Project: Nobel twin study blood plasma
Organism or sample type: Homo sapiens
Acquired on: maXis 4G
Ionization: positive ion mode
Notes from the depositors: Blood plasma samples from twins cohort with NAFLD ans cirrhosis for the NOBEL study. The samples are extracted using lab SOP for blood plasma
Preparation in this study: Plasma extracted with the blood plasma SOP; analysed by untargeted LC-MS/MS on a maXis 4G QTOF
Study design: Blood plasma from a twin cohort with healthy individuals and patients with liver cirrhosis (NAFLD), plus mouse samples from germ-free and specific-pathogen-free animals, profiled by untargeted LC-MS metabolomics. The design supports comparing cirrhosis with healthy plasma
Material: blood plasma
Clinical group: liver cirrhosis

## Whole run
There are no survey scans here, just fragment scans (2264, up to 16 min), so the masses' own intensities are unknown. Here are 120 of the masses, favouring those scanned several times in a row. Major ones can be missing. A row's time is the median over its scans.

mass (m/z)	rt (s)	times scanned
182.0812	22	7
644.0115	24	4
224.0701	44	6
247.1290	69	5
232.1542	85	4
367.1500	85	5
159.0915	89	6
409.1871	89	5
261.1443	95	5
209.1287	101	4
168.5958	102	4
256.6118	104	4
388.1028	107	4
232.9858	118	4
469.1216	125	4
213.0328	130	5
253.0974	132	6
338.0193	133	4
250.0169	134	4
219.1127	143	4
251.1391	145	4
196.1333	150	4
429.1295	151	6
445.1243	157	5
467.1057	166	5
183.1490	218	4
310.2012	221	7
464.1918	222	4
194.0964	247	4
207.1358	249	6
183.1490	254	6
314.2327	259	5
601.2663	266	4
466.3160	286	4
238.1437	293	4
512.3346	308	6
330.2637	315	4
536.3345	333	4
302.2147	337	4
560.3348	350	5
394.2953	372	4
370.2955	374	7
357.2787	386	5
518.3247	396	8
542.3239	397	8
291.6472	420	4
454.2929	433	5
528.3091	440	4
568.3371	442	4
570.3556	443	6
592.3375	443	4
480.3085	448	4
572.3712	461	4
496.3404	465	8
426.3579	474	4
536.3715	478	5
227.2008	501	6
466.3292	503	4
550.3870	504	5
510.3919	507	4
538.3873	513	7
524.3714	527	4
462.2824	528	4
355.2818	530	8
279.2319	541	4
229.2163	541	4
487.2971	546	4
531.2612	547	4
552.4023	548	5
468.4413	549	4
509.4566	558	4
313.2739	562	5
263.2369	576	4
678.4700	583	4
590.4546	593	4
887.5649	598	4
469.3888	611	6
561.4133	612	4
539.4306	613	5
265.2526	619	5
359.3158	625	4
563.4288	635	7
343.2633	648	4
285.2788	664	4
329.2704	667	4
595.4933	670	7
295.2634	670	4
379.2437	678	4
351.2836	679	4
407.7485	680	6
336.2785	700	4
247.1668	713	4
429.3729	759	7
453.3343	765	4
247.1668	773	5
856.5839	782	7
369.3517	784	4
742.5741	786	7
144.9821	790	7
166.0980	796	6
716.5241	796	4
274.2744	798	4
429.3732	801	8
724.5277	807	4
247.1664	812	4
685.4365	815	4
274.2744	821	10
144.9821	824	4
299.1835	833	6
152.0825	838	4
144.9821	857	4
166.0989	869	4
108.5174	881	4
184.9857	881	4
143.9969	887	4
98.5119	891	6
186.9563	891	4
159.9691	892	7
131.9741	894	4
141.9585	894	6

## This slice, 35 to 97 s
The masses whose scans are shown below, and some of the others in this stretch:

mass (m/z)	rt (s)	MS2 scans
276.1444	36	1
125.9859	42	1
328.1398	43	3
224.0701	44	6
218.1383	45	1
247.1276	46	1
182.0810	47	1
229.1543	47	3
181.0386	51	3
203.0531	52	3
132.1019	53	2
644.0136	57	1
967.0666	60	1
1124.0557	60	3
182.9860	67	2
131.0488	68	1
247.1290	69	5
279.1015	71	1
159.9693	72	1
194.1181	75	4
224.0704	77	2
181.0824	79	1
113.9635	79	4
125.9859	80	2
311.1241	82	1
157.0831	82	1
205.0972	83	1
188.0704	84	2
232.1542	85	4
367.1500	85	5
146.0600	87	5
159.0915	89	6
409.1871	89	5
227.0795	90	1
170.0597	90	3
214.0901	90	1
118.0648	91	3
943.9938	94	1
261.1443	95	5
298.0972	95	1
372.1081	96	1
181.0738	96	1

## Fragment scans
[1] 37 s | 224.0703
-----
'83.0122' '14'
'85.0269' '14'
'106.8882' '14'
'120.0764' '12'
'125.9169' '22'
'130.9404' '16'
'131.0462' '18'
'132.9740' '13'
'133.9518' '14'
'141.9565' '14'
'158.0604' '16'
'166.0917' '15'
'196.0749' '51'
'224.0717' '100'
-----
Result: Ion formula probably C14H10NO2+. Much of the strong signal is not assigned to this ion.

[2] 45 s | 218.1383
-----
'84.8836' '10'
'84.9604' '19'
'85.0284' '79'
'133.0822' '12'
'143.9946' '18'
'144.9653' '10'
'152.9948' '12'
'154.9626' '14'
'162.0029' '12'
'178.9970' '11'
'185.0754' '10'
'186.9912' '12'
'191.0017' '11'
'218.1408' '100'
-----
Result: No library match. No formula scored well. By mass alone: 85.0284 C4H5O2+.

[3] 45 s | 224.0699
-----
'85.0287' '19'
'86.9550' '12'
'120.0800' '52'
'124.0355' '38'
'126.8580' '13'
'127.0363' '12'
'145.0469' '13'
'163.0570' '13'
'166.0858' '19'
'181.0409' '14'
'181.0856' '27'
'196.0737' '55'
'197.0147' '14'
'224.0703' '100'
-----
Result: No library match. No formula scored well. Mass differences fit CO to 196.0737. By mass alone: 85.0287 C4H5O2+.

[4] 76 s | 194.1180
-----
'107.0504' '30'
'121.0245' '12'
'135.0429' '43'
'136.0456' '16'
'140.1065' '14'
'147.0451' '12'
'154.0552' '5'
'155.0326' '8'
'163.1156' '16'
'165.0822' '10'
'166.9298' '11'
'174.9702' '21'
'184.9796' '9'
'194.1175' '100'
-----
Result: Likely formula C11H15NO2 ([M+H]+, ion C11H16NO2+).

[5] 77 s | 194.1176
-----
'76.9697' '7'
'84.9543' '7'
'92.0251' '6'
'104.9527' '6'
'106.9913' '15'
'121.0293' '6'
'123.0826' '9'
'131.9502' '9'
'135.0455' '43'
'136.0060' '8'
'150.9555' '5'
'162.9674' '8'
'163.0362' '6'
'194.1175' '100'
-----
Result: Ion formula C11H16NO2+; adduct and structure open.

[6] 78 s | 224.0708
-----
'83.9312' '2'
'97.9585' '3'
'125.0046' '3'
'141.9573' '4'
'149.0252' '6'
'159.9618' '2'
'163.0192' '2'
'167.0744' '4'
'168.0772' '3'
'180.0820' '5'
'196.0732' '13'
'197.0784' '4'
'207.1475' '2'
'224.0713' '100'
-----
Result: Ion formula probably C14H10NO2+.

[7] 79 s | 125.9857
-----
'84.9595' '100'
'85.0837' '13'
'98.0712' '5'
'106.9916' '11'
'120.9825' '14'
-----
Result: Likely calcium adduct ion: CaC3H4NO2+. This scan alone may not settle the call. Confidence 0.86.

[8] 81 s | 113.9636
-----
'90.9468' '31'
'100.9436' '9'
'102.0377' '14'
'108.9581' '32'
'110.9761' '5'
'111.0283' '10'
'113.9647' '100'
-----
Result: Reads as inorganic or metal-containing ion. Confidence 0.65.

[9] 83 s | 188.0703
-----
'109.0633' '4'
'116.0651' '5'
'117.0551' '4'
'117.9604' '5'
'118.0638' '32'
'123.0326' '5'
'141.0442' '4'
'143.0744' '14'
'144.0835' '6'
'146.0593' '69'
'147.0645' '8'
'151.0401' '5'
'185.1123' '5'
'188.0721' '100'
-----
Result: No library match. No formula scored well. Mass differences fit C2H2O to 146.0593. By mass alone: 141.0442 C9H5N2+, 117.0551 C5H9O3+.

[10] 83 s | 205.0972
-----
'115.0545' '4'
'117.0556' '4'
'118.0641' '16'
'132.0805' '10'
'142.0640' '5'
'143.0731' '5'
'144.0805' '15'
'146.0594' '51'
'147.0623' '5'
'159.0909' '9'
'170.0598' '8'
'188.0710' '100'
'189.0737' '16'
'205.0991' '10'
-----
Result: Neutral formula C11H12N2O2 ([M+H]+); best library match Tryptophan, SMILES NC(Cc1c[nH]c2ccccc12)C(=O)O. Ambiguous: O=C(O)CNCc1c[nH]c2ccccc12 fits too.
Peak formulas, by exact mass: 205.0991: C11H13N2O2+ precursor | 188.0710: C11H10NO2+ (loss of NH3) | 170.0598: C11H8NO+ (loss of H2O + NH3) | 159.0909: C10H11N2+ (loss of CH2O2) | 146.0594: C9H8NO+ (loss of C2H5NO) | 144.0805: C10H10N+ (loss of CH3NO2) | 142.0640: C10H8N+ (loss of CH5NO2) | 132.0805: C9H10N+ (loss of C2H3NO2) | 118.0641: C8H8N+ (loss of C3H5NO2) | 115.0545: C9H7+ (loss of C2H6N2O2)

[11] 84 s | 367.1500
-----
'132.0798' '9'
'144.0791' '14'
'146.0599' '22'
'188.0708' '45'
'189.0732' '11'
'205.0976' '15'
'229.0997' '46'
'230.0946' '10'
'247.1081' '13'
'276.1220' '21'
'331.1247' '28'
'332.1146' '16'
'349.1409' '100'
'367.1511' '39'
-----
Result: Ion formula probably C17H23N2O7+. This scan alone may not settle the call.

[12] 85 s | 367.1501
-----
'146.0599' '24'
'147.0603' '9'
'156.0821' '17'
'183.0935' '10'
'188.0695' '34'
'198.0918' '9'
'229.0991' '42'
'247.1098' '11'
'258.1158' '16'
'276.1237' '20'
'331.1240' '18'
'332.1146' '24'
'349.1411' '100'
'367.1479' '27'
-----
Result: Ion formula probably C17H23N2O7+. This scan alone may not settle the call.

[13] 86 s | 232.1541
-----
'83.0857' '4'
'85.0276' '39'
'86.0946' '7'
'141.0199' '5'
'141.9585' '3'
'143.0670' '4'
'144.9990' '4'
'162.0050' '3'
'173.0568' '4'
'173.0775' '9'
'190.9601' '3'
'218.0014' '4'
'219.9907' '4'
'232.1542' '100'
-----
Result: Ion formula C11H22NO4+; adduct and structure open. Confidence 0.99.
Peak formulas, by exact mass: 232.1542: C11H22NO4+ precursor | 85.0276: C4H5O2+ | 83.0857: C6H11+

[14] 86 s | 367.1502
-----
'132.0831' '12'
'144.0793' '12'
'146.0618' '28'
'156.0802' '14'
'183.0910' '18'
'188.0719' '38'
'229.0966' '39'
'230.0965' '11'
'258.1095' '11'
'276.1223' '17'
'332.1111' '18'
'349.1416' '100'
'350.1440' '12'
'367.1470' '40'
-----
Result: Ion formula probably C17H23N2O7+. This scan alone may not settle the call.

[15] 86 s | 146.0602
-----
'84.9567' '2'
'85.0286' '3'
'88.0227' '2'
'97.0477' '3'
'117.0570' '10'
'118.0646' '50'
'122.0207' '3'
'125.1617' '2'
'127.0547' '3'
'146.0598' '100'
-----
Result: Ion formula C9H8NO+; adduct and structure open. This scan alone may not settle the call. Confidence 0.90.
Peak formulas, by exact mass: 146.0598: C9H8NO+ precursor | 118.0646: C8H8N+ (loss of CO) | 117.0570: C8H7N+•

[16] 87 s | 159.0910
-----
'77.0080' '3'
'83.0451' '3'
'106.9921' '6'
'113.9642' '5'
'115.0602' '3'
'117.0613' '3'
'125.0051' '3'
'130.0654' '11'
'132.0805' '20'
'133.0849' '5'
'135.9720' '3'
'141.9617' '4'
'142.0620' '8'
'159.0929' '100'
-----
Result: Ion formula C10H11N2+; adduct and structure open. This scan alone may not settle the call.

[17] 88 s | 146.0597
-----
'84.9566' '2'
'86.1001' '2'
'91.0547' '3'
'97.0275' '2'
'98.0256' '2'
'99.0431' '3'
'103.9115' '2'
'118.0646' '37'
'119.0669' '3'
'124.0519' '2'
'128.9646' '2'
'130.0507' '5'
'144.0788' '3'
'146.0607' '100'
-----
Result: Ion formula C9H8NO+; adduct and structure open. This scan alone may not settle the call. Confidence 0.98.
Peak formulas, by exact mass: 146.0607: C9H8NO+ precursor | 118.0646: C8H8N+ (loss of CO) | 91.0547: C7H7+ (loss of C2HNO)

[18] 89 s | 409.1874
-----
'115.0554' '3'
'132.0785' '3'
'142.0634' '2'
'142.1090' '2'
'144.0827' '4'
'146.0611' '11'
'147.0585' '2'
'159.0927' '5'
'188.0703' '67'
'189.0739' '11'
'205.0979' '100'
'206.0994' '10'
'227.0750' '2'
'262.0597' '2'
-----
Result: Ion formula C22H25N4O4+; adduct and structure open. This scan alone may not settle the call.

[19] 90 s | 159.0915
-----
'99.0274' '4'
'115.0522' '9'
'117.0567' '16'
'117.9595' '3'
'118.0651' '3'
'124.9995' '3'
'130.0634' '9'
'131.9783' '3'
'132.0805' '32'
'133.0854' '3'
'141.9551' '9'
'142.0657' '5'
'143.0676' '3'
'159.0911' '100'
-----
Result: Likely formula C10H10N2 ([M+H]+, ion C10H11N2+). This scan alone may not settle the call. Confidence 0.90.
Possible structures for C10H10N2 [M+H]+ (probability): 1,2,3,4-tetrahydropyrrolo[2,3-b]indole, c1ccc2c3c([nH]c2c1)NCC3: 26% | 4-(1H-pyridin-4-ylidene)-1H-pyridine, C1=CC(=C2C=CNC=C2)C=CN1: 6% | 3-(aziridin-2-yl)-1H-indole, c1ccc2c(C3CN3)c[nH]c2c1: 4% | 1,2,3,4-tetrahydropyrrolo[3,4-b]indole, c1ccc2c3c([nH]c2c1)CNC3: 4% | 2-(1H-indol-3-yl)ethanimine, N=CCc1c[nH]c2ccccc12: 3% | none of these: 57%
Peak formulas, by exact mass: 159.0911: C10H11N2+ precursor | 142.0657: C10H8N+ (loss of NH3) | 132.0805: C9H10N+ (loss of HCN) | 118.0651: C8H8N+ (loss of C2H3N) | 117.0567: C8H7N+•

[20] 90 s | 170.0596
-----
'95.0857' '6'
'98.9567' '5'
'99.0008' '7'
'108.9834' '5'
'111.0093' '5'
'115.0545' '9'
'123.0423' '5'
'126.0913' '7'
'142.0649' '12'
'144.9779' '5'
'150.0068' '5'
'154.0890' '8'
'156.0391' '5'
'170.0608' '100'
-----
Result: Ion formula probably C11H8NO+. Possibly formed in the source.

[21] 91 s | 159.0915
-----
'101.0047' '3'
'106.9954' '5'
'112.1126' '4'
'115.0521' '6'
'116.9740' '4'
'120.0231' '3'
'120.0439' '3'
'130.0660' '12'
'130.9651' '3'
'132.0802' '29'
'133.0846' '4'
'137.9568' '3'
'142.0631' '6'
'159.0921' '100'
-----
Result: Likely formula C10H10N2 ([M+H]+, ion C10H11N2+).

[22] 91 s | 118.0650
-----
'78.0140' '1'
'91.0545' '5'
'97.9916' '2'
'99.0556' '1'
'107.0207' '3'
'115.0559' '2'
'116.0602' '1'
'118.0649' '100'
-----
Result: Ion formula C8H8N+; adduct and structure open.

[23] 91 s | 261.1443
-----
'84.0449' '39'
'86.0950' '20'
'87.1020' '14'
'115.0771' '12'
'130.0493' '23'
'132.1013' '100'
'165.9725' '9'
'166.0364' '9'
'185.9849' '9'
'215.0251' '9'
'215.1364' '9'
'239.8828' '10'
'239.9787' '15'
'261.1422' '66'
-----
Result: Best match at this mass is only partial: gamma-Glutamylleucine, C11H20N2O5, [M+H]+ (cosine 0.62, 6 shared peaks). Candidate ion formulas, none certain: C11H21N2O5+, score 0.41. Mass differences fit C5H7NO3 to 132.1013. By mass alone: 130.0493 C5H8NO3+, 84.0449 C4H6NO+.

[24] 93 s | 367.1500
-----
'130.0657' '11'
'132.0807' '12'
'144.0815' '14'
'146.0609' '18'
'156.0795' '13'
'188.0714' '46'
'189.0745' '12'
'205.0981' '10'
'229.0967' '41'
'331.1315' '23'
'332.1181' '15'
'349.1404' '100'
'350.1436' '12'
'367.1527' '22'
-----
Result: Ion formula C17H23N2O7+; adduct and structure open.

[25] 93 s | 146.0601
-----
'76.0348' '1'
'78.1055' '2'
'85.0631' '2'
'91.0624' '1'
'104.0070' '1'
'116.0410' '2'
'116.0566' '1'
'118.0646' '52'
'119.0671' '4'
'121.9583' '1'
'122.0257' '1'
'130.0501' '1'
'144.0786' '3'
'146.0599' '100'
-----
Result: Ion formula C9H8NO+; adduct and structure open. This scan alone may not settle the call. Confidence 0.98.
Peak formulas, by exact mass: 146.0599: C9H8NO+ precursor | 118.0646: C8H8N+ (loss of CO)

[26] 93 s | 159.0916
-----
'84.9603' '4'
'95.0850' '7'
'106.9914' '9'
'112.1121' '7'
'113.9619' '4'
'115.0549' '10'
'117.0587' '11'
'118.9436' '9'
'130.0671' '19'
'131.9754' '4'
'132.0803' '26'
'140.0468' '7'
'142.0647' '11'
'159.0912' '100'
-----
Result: Likely formula C10H10N2 ([M+H]+, ion C10H11N2+).

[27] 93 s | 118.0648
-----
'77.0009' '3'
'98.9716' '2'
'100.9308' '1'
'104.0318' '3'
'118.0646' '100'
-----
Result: Ion formula probably C8H8N+. This scan alone may not settle the call.

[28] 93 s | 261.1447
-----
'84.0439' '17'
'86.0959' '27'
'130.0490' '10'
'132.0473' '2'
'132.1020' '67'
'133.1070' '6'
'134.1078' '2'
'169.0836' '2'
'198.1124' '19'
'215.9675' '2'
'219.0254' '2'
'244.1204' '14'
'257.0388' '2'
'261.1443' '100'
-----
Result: [M+H]+ of C11H20N2O5; a weak lead is gamma-Glutamylleucine, CC(C)CC(NC(=O)CCC(N)C(=O)O)C(=O)O or something close to it. Confidence 0.55. Likely class: Carboxylic acids and derivatives.
Peak formulas, by exact mass: 261.1443: C11H21N2O5+ precursor | 198.1124: C10H16NO3+ (loss of CH5NO2) | 132.1020: C6H14NO2+ | 130.0490: C5H8NO3+ | 86.0959: C5H12N+ | 84.0439: C4H6NO+

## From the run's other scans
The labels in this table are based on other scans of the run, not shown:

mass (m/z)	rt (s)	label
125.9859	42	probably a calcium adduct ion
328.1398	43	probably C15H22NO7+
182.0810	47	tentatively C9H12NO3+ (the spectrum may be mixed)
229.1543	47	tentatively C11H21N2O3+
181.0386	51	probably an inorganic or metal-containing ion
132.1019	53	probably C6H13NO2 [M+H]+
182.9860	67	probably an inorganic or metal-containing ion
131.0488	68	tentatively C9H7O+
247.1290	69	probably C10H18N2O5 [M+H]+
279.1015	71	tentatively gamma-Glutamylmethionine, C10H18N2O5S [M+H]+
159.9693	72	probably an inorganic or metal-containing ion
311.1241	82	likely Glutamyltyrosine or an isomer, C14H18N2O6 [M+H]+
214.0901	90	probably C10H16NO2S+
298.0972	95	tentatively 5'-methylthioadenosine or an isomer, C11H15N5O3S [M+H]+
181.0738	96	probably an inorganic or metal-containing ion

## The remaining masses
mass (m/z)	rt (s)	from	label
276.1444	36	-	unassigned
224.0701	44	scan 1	tentatively C14H10NO2+ (the spectrum may be mixed)
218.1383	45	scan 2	unassigned
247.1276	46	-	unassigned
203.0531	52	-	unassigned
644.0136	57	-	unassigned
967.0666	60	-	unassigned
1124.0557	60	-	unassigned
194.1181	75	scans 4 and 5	probably C11H15NO2 [M+H]+
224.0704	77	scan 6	tentatively C14H10NO2+
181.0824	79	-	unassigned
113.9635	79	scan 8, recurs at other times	probably an inorganic or metal-containing ion (perhaps background, or a peak's tail)
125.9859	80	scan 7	probably a calcium adduct ion
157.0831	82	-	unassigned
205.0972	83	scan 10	putatively Tryptophan or an isomer, C11H12N2O2 [M+H]+
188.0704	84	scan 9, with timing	probably [M+H-NH3]+ of the molecule that gives 205.0972 (putatively Tryptophan or an isomer)
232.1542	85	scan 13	C11H22NO4+
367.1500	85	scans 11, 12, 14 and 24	tentatively C17H23N2O7+
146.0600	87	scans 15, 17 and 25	probably C9H8NO+
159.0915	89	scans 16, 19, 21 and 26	probably C10H10N2 [M+H]+
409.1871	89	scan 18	probably C22H25N4O4+
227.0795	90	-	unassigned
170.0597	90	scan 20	tentatively C11H8NO+
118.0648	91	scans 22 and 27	probably C8H8N+
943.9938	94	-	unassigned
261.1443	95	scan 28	tentatively gamma-Glutamylleucine or an isomer, C11H20N2O5 [M+H]+
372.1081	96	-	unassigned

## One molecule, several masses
- At 83 s, 2 masses probably come from one molecule, putatively Tryptophan or an isomer (C11H12N2O2): 205.0972 [M+H]+ and 188.0704 [M+H-NH3]+.